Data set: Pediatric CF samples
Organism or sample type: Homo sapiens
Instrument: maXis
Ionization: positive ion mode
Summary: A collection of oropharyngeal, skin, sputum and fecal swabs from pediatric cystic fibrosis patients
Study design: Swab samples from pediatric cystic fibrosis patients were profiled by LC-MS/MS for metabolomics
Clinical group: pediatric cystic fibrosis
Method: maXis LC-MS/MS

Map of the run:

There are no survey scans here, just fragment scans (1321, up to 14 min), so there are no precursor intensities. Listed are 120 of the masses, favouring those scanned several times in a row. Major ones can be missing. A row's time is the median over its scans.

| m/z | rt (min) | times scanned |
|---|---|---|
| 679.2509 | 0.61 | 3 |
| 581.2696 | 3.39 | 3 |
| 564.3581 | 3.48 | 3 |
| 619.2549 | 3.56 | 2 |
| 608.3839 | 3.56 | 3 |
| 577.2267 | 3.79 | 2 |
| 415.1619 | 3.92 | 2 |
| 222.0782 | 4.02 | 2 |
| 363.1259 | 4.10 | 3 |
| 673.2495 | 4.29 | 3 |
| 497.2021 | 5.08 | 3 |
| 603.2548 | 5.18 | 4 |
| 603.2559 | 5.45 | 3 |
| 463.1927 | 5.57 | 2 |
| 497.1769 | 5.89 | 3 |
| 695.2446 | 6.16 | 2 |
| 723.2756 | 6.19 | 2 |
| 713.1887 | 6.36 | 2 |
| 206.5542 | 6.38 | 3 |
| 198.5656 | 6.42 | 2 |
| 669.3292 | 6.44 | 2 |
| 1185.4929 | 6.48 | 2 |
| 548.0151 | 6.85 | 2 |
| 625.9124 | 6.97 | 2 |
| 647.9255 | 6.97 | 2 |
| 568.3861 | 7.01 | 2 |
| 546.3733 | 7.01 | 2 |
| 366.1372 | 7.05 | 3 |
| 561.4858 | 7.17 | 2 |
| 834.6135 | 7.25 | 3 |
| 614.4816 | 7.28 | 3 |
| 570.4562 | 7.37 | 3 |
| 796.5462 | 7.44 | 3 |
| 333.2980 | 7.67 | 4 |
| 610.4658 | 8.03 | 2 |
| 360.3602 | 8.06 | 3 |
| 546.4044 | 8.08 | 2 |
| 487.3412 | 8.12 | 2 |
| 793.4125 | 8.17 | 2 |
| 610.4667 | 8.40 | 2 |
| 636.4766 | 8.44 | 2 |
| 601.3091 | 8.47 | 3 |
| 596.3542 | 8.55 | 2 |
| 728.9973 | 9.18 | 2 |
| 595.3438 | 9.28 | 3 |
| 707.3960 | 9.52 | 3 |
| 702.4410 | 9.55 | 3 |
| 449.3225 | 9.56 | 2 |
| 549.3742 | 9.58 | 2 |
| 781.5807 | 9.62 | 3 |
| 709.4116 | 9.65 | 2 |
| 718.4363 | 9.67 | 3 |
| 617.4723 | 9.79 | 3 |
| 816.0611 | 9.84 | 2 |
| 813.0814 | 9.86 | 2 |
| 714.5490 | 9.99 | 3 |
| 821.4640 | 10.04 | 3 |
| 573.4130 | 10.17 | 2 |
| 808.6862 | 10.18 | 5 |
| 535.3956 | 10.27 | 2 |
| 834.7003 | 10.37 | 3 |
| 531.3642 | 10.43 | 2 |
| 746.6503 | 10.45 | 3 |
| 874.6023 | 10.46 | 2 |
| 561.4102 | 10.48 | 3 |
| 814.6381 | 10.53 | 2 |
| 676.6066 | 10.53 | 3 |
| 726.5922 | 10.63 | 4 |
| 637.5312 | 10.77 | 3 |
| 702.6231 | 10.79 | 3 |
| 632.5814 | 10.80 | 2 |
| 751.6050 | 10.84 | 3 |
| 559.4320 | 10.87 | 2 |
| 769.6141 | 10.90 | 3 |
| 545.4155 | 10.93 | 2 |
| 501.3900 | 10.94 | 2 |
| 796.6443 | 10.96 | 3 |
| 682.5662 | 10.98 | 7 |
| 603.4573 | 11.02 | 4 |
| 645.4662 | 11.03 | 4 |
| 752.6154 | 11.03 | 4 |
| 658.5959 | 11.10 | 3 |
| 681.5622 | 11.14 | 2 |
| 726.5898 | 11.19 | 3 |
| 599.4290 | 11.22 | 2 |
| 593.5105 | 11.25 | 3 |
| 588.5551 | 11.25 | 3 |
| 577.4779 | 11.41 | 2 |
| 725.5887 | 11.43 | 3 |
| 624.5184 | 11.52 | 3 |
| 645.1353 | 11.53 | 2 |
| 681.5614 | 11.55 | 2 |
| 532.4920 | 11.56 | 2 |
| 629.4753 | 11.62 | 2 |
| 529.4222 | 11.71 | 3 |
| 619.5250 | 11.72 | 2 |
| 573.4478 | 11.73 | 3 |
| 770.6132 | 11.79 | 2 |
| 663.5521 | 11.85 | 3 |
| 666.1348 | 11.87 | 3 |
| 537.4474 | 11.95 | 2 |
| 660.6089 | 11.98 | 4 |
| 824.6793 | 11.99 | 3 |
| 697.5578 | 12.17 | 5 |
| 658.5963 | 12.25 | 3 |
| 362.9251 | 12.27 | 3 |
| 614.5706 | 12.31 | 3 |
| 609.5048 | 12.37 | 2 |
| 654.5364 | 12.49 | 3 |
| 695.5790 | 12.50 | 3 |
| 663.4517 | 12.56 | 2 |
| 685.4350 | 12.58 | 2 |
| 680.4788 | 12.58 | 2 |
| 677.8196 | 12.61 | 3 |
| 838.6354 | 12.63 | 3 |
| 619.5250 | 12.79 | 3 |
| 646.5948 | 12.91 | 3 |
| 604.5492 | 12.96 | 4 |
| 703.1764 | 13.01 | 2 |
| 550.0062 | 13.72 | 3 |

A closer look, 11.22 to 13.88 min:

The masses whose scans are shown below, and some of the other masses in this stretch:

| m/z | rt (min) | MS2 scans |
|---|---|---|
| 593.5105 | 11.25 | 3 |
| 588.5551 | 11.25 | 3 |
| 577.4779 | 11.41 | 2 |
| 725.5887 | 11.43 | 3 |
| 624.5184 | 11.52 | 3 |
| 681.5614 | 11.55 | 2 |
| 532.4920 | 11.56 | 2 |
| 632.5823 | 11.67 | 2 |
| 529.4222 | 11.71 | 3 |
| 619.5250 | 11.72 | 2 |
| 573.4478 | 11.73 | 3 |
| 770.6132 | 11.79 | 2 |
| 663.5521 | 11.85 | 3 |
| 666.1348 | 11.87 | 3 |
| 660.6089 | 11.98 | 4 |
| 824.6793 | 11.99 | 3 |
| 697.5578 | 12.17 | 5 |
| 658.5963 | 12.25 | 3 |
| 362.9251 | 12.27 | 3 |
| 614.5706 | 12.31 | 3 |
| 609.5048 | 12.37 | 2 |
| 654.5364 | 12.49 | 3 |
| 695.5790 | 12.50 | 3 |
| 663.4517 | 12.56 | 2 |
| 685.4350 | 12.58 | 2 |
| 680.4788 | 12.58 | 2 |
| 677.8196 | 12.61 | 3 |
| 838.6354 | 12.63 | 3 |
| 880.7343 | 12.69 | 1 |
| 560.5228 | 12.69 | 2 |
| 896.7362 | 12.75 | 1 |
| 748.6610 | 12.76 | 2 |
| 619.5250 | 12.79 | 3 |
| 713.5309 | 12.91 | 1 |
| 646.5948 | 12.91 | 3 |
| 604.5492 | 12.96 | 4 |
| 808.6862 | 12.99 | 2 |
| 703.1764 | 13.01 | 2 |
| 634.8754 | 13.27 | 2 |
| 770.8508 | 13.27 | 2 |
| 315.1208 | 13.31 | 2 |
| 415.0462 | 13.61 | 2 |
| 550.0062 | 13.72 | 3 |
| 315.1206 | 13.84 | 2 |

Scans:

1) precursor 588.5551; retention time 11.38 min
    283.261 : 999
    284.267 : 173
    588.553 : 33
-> Ion C35H74NO5+, likely [M+NH4]+ of C35H70O5; structure open.
Structure candidates for C35H70O5 [M+NH4]+, most likely first:
51% 2-[2-(2-tridecoxyethoxy)ethoxy]ethyl hexadecanoate, CCCCCCCCCCCCCCCC(=O)OCCOCCOCCOCCCCCCCCCCCCC
49% something else
Peak assignments:
283.261 = C18H35O2+
588.553 = precursor

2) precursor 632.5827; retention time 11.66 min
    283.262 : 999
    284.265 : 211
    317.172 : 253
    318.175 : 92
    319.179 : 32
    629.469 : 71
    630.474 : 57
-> Ion C37H78NO6+, likely [M+NH4]+ of C37H74O6; structure open. Class: Fatty Acyls.
Structure candidates for C37H74O6 [M+NH4]+, most likely first:
50% CCCCCCCCCCCCCCCC(=O)OCCOCCOCCOCCOCCCCCCCCCCCCC
50% something else
Peak assignments:
283.262 = C18H35O2+

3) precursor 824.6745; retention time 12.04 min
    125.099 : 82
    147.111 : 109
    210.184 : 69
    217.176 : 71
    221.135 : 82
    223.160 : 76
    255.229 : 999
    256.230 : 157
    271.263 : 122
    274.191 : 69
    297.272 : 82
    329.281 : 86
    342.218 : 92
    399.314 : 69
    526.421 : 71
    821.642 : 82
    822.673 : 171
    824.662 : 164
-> Tentative composition C52H90NO6+. Some main peaks are unassigned, so the spectrum may be mixed.

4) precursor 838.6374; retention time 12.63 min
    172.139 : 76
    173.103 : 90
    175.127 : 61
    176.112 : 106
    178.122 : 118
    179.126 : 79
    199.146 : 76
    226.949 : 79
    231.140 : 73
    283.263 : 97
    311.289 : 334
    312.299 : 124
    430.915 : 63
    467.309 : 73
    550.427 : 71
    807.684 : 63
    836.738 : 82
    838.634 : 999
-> Tentative composition C46H89NNaO10+. Another ion of the same compound would help confirm this.

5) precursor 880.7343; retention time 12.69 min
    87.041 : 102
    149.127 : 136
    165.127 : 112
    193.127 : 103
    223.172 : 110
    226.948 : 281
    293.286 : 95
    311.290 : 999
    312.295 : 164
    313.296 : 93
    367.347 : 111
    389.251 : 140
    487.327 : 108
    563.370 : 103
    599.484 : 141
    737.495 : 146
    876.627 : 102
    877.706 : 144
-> By mass alone: 149.127 C6H17N2O2+. No formula scored well. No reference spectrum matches.

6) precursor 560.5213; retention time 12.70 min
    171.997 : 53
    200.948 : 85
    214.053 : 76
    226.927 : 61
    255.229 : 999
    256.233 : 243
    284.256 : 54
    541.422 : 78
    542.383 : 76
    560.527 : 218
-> Tentative composition C33H70NO5+. A better scan would help confirm this. Some main peaks are unassigned, so the spectrum may be mixed.

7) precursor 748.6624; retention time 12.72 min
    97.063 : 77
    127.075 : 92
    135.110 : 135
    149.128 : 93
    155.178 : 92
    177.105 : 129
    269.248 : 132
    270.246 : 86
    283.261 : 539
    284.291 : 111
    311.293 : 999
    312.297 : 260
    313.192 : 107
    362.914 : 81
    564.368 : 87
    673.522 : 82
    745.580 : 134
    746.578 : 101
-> By mass alone: 155.178 C11H23+, 149.128 C6H17N2O2+, 127.075 C7H11O2+. No formula scored well. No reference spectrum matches.

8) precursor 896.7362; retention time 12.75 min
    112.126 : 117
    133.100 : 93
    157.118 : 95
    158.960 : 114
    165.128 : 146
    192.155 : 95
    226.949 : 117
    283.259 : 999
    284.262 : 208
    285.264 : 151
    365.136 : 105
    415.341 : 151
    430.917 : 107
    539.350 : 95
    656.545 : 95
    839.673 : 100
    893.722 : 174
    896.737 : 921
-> By mass alone: 133.100 C10H13+. No formula scored well. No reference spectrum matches.

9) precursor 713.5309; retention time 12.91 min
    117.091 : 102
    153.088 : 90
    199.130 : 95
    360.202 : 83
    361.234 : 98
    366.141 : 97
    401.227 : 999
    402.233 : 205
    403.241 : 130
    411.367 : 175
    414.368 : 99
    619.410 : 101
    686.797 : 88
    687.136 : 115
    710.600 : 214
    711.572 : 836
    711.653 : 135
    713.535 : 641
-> By mass alone: 117.091 C6H13O2+. No formula scored well. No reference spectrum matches.

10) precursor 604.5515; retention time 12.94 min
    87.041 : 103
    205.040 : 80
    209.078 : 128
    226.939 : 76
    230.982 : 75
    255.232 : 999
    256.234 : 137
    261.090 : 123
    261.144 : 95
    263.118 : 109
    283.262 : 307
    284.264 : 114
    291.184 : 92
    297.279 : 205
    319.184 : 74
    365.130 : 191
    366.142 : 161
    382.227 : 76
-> Formula candidates: C35H74NO6+ 0.08. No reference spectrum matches.

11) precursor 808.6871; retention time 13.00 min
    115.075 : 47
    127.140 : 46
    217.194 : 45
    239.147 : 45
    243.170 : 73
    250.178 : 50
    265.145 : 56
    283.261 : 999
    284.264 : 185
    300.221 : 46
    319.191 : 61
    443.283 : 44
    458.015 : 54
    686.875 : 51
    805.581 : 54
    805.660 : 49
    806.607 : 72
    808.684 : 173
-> Tentatively CCCCCCCCCCCCCCCC(=O)OCCOCCOCCOCCOCCOCCOCCOCCOCCCCCCCCCCCCC or a related isomer (C45H90O10, [M+NH4]+). A better scan would help confirm this.
Peak assignments:
115.075 = C6H11O2+
217.194 = C16H25+
239.147 = C10H23O6+
283.261 = C18H35O2+
319.191 = C19H27O4+
443.283 = C20H43O10+
808.684 = precursor

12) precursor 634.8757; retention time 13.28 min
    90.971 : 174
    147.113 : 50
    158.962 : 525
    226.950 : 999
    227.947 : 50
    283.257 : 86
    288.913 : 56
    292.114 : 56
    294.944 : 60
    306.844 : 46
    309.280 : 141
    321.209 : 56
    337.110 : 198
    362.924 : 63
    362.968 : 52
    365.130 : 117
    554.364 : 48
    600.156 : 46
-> Reads as salt cluster ion. A better scan would help confirm this.

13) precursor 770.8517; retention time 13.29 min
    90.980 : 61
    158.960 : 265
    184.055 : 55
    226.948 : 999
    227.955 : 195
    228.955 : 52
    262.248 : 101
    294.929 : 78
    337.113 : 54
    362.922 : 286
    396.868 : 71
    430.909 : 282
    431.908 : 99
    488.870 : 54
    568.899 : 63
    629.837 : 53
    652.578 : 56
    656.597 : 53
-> Reads as salt cluster ion.

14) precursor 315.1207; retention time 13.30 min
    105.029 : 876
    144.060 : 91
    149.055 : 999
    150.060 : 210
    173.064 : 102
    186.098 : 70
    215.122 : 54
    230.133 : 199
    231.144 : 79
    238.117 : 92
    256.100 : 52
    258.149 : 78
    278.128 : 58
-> The ion is C18H19O5+. A better scan would help confirm this. Some main peaks are unassigned, so the spectrum may be mixed.

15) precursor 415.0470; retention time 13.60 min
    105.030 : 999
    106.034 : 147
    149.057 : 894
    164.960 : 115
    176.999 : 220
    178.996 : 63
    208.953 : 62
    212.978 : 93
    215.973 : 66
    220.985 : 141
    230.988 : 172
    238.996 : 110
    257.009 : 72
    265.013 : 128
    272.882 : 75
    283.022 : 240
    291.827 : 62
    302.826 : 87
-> Tentative composition C15H16ClN4O6S+.
Structure candidates for C15H15ClN4O6S [M+H]+, most likely first:
50% CCOC(=O)c1ccccc1S(=O)(=O)NC(=O)Nc1nc(Cl)cc(OC)n1
50% something else
Peak assignments:
105.030 = C2H5N2O3+
164.960 = C2HN2O5S+
176.999 = C4H6ClN4S+
230.988 = C9H8ClO3S+
257.009 = C5H10ClN4O4S+
283.022 = C10H8ClN4O4+

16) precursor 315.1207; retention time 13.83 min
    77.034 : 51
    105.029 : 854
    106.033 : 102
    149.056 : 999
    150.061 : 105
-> Tentative composition C18H19O5+. A better scan would help confirm this. Some main peaks are unassigned, so the spectrum may be mixed.

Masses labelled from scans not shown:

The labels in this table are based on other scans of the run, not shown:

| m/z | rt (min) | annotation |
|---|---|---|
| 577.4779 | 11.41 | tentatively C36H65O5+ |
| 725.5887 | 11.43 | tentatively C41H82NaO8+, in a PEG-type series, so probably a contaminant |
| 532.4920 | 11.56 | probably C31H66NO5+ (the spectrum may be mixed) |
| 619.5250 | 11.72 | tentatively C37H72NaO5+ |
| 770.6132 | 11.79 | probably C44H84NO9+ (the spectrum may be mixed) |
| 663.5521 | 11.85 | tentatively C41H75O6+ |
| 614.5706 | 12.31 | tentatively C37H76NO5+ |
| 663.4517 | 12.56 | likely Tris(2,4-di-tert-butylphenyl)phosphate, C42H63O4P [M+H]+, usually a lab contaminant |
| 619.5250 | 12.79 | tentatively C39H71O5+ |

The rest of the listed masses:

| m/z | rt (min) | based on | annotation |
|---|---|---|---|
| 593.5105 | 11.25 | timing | probably [M+Na]+ of the molecule that gives 588.5551 (C35H70O5) |
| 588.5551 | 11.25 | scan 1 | probably C35H70O5 [M+NH4]+ |
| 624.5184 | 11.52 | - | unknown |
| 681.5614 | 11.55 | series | probably a PEG-type polymer or detergent, one of a series with steps of C2H4O |
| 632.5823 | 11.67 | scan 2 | probably C37H74O6 [M+NH4]+ |
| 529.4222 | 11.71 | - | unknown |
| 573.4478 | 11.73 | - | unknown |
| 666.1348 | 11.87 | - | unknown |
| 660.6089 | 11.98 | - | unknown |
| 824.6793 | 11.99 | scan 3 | tentatively C52H90NO6+ (the spectrum may be mixed) |
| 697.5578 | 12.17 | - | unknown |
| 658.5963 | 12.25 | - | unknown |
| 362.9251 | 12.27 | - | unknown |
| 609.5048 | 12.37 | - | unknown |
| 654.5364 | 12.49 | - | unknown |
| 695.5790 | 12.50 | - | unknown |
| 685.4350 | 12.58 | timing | probably [M+Na]+ of the molecule that gives 663.4517 (likely Tris(2,4-di-tert-butylphenyl)phosphate), usually a lab contaminant |
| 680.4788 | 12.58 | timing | probably [M+NH4]+ of the molecule that gives 663.4517 (likely Tris(2,4-di-tert-butylphenyl)phosphate), usually a lab contaminant |
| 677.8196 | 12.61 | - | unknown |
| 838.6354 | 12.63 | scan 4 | tentatively C46H89NNaO10+ |
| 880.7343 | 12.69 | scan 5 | unknown |
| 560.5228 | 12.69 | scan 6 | tentatively C33H70NO5+ (the spectrum may be mixed) |
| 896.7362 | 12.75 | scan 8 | unknown |
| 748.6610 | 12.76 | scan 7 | unknown |
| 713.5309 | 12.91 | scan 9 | unknown |
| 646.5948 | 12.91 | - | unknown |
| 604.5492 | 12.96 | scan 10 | unknown |
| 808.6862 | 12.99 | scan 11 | tentatively CCCCCCCCCCCCCCCC(=O)OCCOCCOCCOCCOCCOCCOCCOCCOCCCCCCCCCCCCC or an isomer, C45H90O10 [M+NH4]+, usually a lab contaminant |
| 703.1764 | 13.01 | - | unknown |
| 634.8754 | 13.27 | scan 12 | probably a salt cluster ion |
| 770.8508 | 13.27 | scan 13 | probably a salt cluster ion |
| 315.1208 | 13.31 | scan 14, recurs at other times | probably C18H19O5+ (the spectrum may be mixed) (perhaps background, or a peak's tail) |
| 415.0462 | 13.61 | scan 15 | tentatively C15H16ClN4O6S+ |
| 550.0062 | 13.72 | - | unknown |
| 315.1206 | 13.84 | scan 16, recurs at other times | tentatively C18H19O5+ (the spectrum may be mixed) (perhaps background, or a peak's tail) |

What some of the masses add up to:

- At 11.25 min, 2 masses probably come from one molecule, C35H70O5: 588.5551 [M+NH4]+ and 593.5105 [M+Na]+.
- At 12.56 min, 3 masses probably come from one molecule, likely Tris(2,4-di-tert-butylphenyl)phosphate (C42H63O4P), usually a lab contaminant: 663.4517 [M+H]+, 685.4350 [M+Na]+ and 680.4788 [M+NH4]+.